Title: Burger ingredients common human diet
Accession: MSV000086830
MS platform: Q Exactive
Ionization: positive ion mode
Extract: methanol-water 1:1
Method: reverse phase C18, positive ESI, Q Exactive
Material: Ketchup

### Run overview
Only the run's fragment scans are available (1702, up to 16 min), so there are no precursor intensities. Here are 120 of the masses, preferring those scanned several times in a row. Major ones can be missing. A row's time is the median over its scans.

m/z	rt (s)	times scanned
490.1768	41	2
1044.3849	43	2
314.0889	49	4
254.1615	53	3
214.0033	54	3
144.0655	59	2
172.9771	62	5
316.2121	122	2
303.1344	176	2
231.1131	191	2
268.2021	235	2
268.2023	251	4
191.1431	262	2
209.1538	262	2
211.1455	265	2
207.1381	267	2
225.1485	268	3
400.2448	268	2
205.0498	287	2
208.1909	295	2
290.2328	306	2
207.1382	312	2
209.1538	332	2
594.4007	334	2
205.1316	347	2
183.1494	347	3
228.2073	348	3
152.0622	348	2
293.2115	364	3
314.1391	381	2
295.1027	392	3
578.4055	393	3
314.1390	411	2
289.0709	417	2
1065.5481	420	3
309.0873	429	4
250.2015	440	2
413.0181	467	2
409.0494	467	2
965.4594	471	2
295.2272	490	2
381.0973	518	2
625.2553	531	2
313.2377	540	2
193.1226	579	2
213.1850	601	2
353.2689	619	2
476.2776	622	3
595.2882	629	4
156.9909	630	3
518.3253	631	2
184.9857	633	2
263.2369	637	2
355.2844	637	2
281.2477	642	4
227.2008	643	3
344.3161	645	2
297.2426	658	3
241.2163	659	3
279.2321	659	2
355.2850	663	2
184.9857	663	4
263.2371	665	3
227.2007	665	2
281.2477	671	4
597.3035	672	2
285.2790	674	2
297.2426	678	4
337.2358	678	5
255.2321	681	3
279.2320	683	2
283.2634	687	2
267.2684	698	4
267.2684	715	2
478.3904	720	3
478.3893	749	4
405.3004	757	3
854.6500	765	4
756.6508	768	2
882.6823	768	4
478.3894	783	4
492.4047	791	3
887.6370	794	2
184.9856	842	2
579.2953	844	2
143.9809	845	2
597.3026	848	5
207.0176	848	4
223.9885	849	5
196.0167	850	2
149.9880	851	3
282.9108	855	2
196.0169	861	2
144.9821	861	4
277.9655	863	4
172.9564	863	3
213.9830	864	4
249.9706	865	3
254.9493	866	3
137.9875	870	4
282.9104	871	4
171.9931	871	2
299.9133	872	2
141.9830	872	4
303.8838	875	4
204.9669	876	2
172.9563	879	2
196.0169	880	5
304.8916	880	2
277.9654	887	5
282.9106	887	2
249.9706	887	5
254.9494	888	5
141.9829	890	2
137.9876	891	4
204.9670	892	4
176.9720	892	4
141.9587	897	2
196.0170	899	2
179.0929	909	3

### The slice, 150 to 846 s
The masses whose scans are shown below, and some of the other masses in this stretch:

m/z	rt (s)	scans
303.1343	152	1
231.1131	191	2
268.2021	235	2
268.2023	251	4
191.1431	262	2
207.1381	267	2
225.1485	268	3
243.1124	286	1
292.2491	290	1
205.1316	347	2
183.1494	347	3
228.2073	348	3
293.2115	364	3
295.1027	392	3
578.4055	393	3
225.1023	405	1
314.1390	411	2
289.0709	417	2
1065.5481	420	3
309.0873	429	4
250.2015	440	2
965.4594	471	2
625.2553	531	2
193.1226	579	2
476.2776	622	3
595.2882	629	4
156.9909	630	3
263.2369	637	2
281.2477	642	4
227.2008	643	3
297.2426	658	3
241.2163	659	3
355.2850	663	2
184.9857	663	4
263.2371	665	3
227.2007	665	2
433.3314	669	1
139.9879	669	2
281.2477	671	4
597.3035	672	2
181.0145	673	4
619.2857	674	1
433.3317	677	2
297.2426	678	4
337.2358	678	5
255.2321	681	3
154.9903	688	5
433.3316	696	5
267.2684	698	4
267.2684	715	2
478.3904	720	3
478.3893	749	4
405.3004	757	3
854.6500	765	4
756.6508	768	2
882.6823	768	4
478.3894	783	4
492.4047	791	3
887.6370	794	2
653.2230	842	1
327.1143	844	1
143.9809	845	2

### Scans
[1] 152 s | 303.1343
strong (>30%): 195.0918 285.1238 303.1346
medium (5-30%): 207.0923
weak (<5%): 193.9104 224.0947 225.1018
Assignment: Tentatively Aspergillspin B, OCC(O)C(O)CC(O)c1nccc2c1[nH]c1ccccc12 (C16H18N2O4, [M+H]+). Confidence 0.54.
Peaks:
  195.0918: C13H11N2+
  207.0923: C14H11N2+
  225.1018: C14H13N2O+ loss of C2H6O3
  285.1238: C16H17N2O3+ loss of H2O
  303.1346: precursor
Chance of each structure for C16H18N2O4 [M+H]+:
  54% Aspergillspin B, OCC(O)C(O)CC(O)c1nccc2c1[nH]c1ccccc12
  46% not listed

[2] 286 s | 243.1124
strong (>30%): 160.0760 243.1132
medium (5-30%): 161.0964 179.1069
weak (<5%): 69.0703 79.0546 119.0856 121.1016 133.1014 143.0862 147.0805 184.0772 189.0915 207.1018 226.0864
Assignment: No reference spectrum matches. Candidate ion formulas, none certain: C14H15N2O2+ 0.87. If C14H15N2O2+: assigned product ions: 189.0915 C12H13O2+, 161.0964 C11H13O+, 160.0760 C10H10NO+, 147.0805 C10H11O+, 119.0856 C9H11+.

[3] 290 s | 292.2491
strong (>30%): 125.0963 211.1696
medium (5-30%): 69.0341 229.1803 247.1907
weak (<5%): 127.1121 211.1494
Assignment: Ion formula probably C15H34NO4+. Confidence 0.70.
Peaks:
  69.0341: C4H5O+
  125.0963: C8H13O+
  211.1696: C13H23O2+
  229.1803: C13H25O3+
  247.1907: C13H27O4+ loss of C2H7N

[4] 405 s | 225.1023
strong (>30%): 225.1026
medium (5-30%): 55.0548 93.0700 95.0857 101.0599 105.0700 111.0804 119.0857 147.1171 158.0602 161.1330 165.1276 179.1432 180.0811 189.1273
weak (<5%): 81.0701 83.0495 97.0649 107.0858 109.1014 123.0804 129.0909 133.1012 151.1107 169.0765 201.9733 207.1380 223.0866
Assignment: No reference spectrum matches. Formula: undetermined. Losses from the precursor: CH3NO to 180.0811. By mass alone: 169.0765 C11H9N2+, 147.1171 C11H15+, 133.1012 C10H13+, 123.0804 C8H11O+, 119.0857 C9H11+, 111.0804 C7H11O+, 109.1014 C8H13+, 107.0858 C8H11+, 105.0700 C8H9+, 101.0599 C5H9O2+, 97.0649 C6H9O+, 95.0857 C7H11+, 93.0700 C7H9+, 81.0701 C6H9+, 55.0548 C4H7+.

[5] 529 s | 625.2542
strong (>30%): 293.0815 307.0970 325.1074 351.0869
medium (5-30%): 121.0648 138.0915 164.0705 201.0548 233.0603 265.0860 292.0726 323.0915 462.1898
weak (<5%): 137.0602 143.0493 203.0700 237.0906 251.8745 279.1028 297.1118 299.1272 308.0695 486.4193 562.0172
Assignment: [M+H]+ of C36H36N2O8; probably Grossamide or its isomer, COc1cc(C2Oc3c(OC)cc(C=CC(=O)NCCc4ccc(O)cc4)cc3C2C(=O)NCCc2ccc(O)cc2)ccc1O or a near isomer. Confidence 0.84. Class: 2-arylbenzofuran flavonoids.
Peaks:
  121.0648: C8H9O+
  138.0915: C8H12NO+
  164.0705: C9H10NO2+
  201.0548: C12H9O3+
  233.0603: C16H9O2+
  265.0860: C17H13O3+
  279.1028: C18H15O3+
  293.0815: C18H13O4+
  297.1118: C18H17O4+
  307.0970: C19H15O4+
  323.0915: C19H15O5+
  325.1074: C19H17O5+
  351.0869: C20H15O6+
Chance of each structure for C36H36N2O8 [M+H]+:
  36% Grossamide or its isomer, COc1cc(C2Oc3c(OC)cc(C=CC(=O)NCCc4ccc(O)cc4)cc3C2C(=O)NCCc2ccc(O)cc2)ccc1O
  5% COc1cc(C=C(C(=O)NCCc2ccc(O)cc2)C(=Cc2ccc(O)c(OC)c2)C(=O)NCCc2ccc(O)cc2)ccc1O
  3% COc1cc(O)cc(C2Oc3c(OC)cc(C=CC(=O)NCCc4ccc(O)cc4)cc3C2C(=O)NCCc2ccc(O)cc2)c1
  56% not listed

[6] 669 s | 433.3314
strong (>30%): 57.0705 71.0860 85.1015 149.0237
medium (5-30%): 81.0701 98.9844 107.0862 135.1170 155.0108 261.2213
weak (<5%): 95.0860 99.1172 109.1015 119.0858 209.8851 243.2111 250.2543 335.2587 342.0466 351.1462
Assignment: Ion C27H45O4+, likely [M+H]+ of C27H44O4; structure open. Confidence 0.90. Class: Benzene and substituted derivatives.
Peaks:
  57.0705: C4H9+
  71.0860: C5H11+
  81.0701: C6H9+
  85.1015: C6H13+
  95.0860: C7H11+
  99.1172: C7H15+
  107.0862: C8H11+
  109.1015: C8H13+
  135.1170: C10H15+
  149.0237: C8H5O3+
  243.2111: C18H27+
  261.2213: C18H29O+
  335.2587: C21H35O3+ loss of C6H10O
Chance of each structure for C27H44O4 [M+H]+:
  14% CC(C)CCCCCCCOC(=O)c1ccccc1C(=O)OCCCCCCC(C)C
  9% 2-O-decyl 1-O-nonyl benzene-1,2-dicarboxylate, CCCCCCCCCCOC(=O)c1ccccc1C(=O)OCCCCCCCCC
  77% not listed

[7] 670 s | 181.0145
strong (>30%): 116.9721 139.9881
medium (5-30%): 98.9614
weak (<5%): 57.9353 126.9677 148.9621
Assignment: Reads as inorganic or metal-containing ion. Confidence 0.80.

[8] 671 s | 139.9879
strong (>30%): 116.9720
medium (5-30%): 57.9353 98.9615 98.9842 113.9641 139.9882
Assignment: Reads as inorganic or metal-containing ion. Confidence 0.80.

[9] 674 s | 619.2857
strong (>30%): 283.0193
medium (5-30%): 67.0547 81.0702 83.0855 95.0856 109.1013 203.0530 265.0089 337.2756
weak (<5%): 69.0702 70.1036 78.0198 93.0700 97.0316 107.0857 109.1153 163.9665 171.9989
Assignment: Likely the lipid LPI 18:2 (C27H49O12P, [M+Na]+). Confidence 0.89.
Peaks:
  67.0547: C5H7+
  69.0702: C5H9+
  81.0702: C6H9+
  83.0855: C6H11+
  93.0700: C7H9+
  95.0856: C7H11+
  107.0857: C8H11+
  109.1013: C8H13+
  203.0530: C6H12NaO6+
  265.0089: C6H11NaO8P+
  283.0193: C6H13NaO9P+

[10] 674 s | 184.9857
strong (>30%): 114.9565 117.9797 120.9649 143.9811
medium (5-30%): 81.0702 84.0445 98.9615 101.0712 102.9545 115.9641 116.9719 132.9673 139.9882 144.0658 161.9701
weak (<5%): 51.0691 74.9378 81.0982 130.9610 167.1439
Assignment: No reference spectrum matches. Formula: undetermined.

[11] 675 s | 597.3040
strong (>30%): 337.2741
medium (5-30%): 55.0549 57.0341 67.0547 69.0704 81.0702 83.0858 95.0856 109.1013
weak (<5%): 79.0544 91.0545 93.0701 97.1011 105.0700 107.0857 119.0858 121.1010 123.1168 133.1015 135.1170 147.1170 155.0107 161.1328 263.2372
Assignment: Comes out with scan 9, and together they fit one molecule, C27H49O12P, as [M+Na]+ there and [M+H]+ here. Likely the lipid LPI 18:2 (C27H49O12P, [M+H]+). Confidence 0.85.
Peaks:
  55.0549: C4H7+
  57.0341: C3H5O+
  67.0547: C5H7+
  69.0704: C5H9+
  81.0702: C6H9+
  83.0858: C6H11+
  95.0856: C7H11+
  97.1011: C7H13+
  109.1013: C8H13+
  121.1010: C9H13+
  123.1168: C9H15+
  337.2741: C21H37O3+

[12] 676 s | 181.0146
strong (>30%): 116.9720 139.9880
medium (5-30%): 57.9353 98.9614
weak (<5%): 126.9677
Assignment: Reads as inorganic or metal-containing ion. Confidence 0.80.

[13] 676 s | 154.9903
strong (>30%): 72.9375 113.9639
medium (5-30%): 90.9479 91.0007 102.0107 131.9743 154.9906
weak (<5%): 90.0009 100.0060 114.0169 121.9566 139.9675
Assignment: Likely iron adduct ion: FeC4H7N2O+. Confidence 0.86.

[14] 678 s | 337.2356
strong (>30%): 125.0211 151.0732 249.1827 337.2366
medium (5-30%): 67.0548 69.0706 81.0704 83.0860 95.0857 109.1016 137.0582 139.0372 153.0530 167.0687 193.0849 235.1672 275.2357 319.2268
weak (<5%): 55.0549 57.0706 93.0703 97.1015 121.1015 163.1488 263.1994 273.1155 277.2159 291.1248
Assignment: Ion formula probably C18H34NaO4+. Another ion of the same compound would help confirm this. Confidence 0.61.
Peaks:
  55.0549: C4H7+
  57.0706: C4H9+
  67.0548: C5H7+
  69.0706: C5H9+
  81.0704: C6H9+
  83.0860: C6H11+
  93.0703: C7H9+
  95.0857: C7H11+
  97.1015: C7H13+
  109.1016: C8H13+
  121.1015: C9H13+
  125.0211: C4H6NaO3+
  137.0582: C6H10NaO2+
  139.0372: C5H8NaO3+
  151.0732: C7H12NaO2+
  153.0530: C6H10NaO3+
  163.1488: C12H19+
  167.0687: C7H12NaO3+
  235.1672: C13H24NaO2+
  249.1827: C14H26NaO2+ loss of C4H8O2
  263.1994: C15H28NaO2+ loss of C3H6O2
  275.2357: C17H32NaO+ loss of CH2O3
  277.2159: C18H29O2+
  337.2366: precursor

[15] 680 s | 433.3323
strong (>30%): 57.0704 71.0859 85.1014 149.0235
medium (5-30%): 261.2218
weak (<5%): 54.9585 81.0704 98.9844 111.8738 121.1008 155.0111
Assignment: Ion C27H45O4+, likely [M+H]+ of C27H44O4; structure open. Confidence 0.92. Class: Benzene and substituted derivatives.
Peaks:
  57.0704: C4H9+
  71.0859: C5H11+
  85.1014: C6H13+
  149.0235: C8H5O3+
  261.2218: C18H29O+
Chance of each structure for C27H44O4 [M+H]+:
  14% CC(C)CCCCCCCOC(=O)c1ccccc1C(=O)OCCCCCCC(C)C
  9% 2-O-decyl 1-O-nonyl benzene-1,2-dicarboxylate, CCCCCCCCCCOC(=O)c1ccccc1C(=O)OCCCCCCCCC
  77% not listed

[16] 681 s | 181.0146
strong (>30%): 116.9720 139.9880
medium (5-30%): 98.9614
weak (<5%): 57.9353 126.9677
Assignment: Reads as inorganic or metal-containing ion. Confidence 0.80.

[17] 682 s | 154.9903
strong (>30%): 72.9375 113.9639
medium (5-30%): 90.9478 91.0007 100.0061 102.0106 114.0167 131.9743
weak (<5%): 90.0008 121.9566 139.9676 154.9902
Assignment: Reads as inorganic or metal-containing ion. Confidence 0.80.

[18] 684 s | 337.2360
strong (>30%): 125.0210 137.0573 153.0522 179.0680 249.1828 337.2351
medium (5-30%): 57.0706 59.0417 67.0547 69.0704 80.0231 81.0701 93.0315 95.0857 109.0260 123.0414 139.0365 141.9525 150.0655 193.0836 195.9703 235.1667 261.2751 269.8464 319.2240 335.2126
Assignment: Ion formula probably C18H34NaO4+. This spectrum alone may not be enough to confirm it. Confidence 0.64.
Peaks:
  57.0706: C4H9+
  67.0547: C5H7+
  69.0704: C5H9+
  81.0701: C6H9+
  93.0315: C4H6NaO+
  95.0857: C7H11+
  109.0260: C4H6NaO2+
  123.0414: C5H8NaO2+
  125.0210: C4H6NaO3+
  137.0573: C6H10NaO2+
  139.0365: C5H8NaO3+
  153.0522: C6H10NaO3+
  179.0680: C8H12NaO3+
  193.0836: C9H14NaO3+
  235.1667: C13H24NaO2+
  249.1828: C14H26NaO2+ loss of C4H8O2
  319.2240: C18H32NaO3+ loss of H2O
  337.2351: precursor

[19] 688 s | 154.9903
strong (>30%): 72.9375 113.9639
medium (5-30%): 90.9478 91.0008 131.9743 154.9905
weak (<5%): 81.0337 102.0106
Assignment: Reads as inorganic or metal-containing ion. Confidence 0.80.

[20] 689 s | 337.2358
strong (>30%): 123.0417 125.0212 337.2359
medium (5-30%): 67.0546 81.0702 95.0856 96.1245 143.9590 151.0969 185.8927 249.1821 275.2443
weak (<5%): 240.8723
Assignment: Ion formula probably C18H34NaO4+. This spectrum alone may not be enough to confirm it. Confidence 0.59.
Peaks:
  67.0546: C5H7+
  81.0702: C6H9+
  95.0856: C7H11+
  123.0417: C5H8NaO2+
  125.0212: C4H6NaO3+
  151.0969: C6H15O4+
  249.1821: C14H26NaO2+ loss of C4H8O2
  337.2359: precursor

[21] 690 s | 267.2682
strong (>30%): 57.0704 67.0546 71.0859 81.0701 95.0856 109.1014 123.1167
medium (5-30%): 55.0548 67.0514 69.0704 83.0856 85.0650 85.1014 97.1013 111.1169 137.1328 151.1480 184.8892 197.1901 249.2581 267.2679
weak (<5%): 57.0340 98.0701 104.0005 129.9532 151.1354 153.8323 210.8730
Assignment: A weak lead: FOH 18:2, C18H34O, [M+H]+. Confidence 0.52.
Peaks:
  55.0548: C4H7+
  57.0704: C4H9+
  67.0546: C5H7+
  69.0704: C5H9+
  71.0859: C5H11+
  81.0701: C6H9+
  83.0856: C6H11+
  85.0650: C5H9O+
  85.1014: C6H13+
  95.0856: C7H11+
  97.1013: C7H13+
  109.1014: C8H13+
  111.1169: C8H15+
  123.1167: C9H15+
  137.1328: C10H17+
  151.1480: C11H19+
  197.1901: C13H25O+ loss of C5H10
  249.2581: C18H33+ loss of H2O
  267.2679: precursor

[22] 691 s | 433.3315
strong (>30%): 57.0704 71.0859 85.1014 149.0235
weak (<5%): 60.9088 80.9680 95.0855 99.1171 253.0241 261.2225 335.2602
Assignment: Ion C27H45O4+, likely [M+H]+ of C27H44O4; structure open. Confidence 0.92. Class: Benzene and substituted derivatives.
Peaks:
  57.0704: C4H9+
  71.0859: C5H11+
  85.1014: C6H13+
  149.0235: C8H5O3+
Chance of each structure for C27H44O4 [M+H]+:
  14% CC(C)CCCCCCCOC(=O)c1ccccc1C(=O)OCCCCCCC(C)C
  9% 2-O-decyl 1-O-nonyl benzene-1,2-dicarboxylate, CCCCCCCCCCOC(=O)c1ccccc1C(=O)OCCCCCCCCC
  77% not listed

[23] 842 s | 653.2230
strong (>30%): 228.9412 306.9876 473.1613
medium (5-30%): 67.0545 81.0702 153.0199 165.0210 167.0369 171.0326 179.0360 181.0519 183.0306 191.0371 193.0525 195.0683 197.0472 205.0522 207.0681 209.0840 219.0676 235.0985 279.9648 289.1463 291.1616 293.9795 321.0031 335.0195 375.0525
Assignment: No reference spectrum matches. Formula: undetermined. Losses from the precursor: C6H12O6 to 473.1613. By mass alone: 81.0702 C6H9+, 67.0545 C5H7+.

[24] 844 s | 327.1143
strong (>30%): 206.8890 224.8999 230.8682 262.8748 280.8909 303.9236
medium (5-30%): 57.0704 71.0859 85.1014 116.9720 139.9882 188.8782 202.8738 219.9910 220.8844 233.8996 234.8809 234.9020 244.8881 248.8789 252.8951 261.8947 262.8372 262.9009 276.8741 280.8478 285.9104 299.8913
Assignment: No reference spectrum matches. Formula: undetermined. By mass alone: 85.1014 C6H13+, 71.0859 C5H11+, 57.0704 C4H9+.

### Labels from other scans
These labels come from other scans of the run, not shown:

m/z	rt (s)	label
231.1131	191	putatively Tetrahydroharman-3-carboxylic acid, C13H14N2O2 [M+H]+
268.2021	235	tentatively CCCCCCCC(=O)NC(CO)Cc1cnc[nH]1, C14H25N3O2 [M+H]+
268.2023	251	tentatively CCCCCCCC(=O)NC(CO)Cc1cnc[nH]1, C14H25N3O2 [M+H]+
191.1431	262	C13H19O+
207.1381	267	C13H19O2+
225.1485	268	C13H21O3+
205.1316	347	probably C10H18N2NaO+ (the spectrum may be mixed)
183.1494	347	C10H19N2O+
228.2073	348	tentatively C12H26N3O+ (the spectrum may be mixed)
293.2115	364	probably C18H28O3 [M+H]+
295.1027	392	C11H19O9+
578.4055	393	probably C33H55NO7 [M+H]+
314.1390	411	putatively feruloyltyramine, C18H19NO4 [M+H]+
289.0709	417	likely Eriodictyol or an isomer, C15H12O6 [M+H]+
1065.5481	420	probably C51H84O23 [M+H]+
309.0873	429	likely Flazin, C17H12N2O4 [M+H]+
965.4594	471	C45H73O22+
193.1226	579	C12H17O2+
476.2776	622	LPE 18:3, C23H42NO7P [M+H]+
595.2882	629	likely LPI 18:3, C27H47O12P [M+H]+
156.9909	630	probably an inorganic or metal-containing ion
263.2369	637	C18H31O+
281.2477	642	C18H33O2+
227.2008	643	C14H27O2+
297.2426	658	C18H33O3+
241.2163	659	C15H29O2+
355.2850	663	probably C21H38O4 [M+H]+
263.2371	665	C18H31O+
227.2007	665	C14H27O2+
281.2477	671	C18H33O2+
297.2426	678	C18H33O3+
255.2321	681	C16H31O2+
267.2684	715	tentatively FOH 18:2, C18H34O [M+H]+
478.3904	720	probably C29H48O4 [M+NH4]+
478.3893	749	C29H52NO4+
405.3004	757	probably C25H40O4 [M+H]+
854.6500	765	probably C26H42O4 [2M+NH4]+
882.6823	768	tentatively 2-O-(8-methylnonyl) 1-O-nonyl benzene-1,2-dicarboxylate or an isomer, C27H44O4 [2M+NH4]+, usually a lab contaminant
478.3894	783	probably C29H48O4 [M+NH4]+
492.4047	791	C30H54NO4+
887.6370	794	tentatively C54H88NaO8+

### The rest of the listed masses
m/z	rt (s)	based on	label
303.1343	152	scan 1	tentatively Aspergillspin B, C16H18N2O4 [M+H]+
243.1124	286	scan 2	no label
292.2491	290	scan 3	tentatively C15H34NO4+
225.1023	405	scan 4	no label
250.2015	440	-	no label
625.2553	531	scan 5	likely Grossamide or its isomer, C36H36N2O8 [M+H]+
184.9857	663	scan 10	no label
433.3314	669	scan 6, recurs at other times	probably C27H44O4 [M+H]+ (perhaps background, or a peak's tail)
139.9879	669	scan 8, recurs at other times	probably an inorganic or metal-containing ion (perhaps background, or a peak's tail)
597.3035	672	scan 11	likely LPI 18:2, C27H49O12P [M+H]+
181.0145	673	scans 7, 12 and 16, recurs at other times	probably an inorganic or metal-containing ion (perhaps background, or a peak's tail)
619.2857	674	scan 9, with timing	probably [M+Na]+ of the molecule that gives 597.3035 (likely LPI 18:2)
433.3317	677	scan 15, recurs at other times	probably C27H44O4 [M+H]+ (perhaps background, or a peak's tail)
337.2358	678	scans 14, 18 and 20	tentatively C18H34NaO4+
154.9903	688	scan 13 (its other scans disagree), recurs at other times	probably an iron adduct ion (perhaps background, or a peak's tail)
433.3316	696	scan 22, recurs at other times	probably C27H44O4 [M+H]+ (perhaps background, or a peak's tail)
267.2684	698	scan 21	tentatively FOH 18:2, C18H34O [M+H]+
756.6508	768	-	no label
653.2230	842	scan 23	no label
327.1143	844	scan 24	no label
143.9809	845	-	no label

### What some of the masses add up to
- At 672 s, 2 masses probably come from one molecule, likely LPI 18:2 (C27H49O12P): 597.3035 [M+H]+ and 619.2857 [M+Na]+.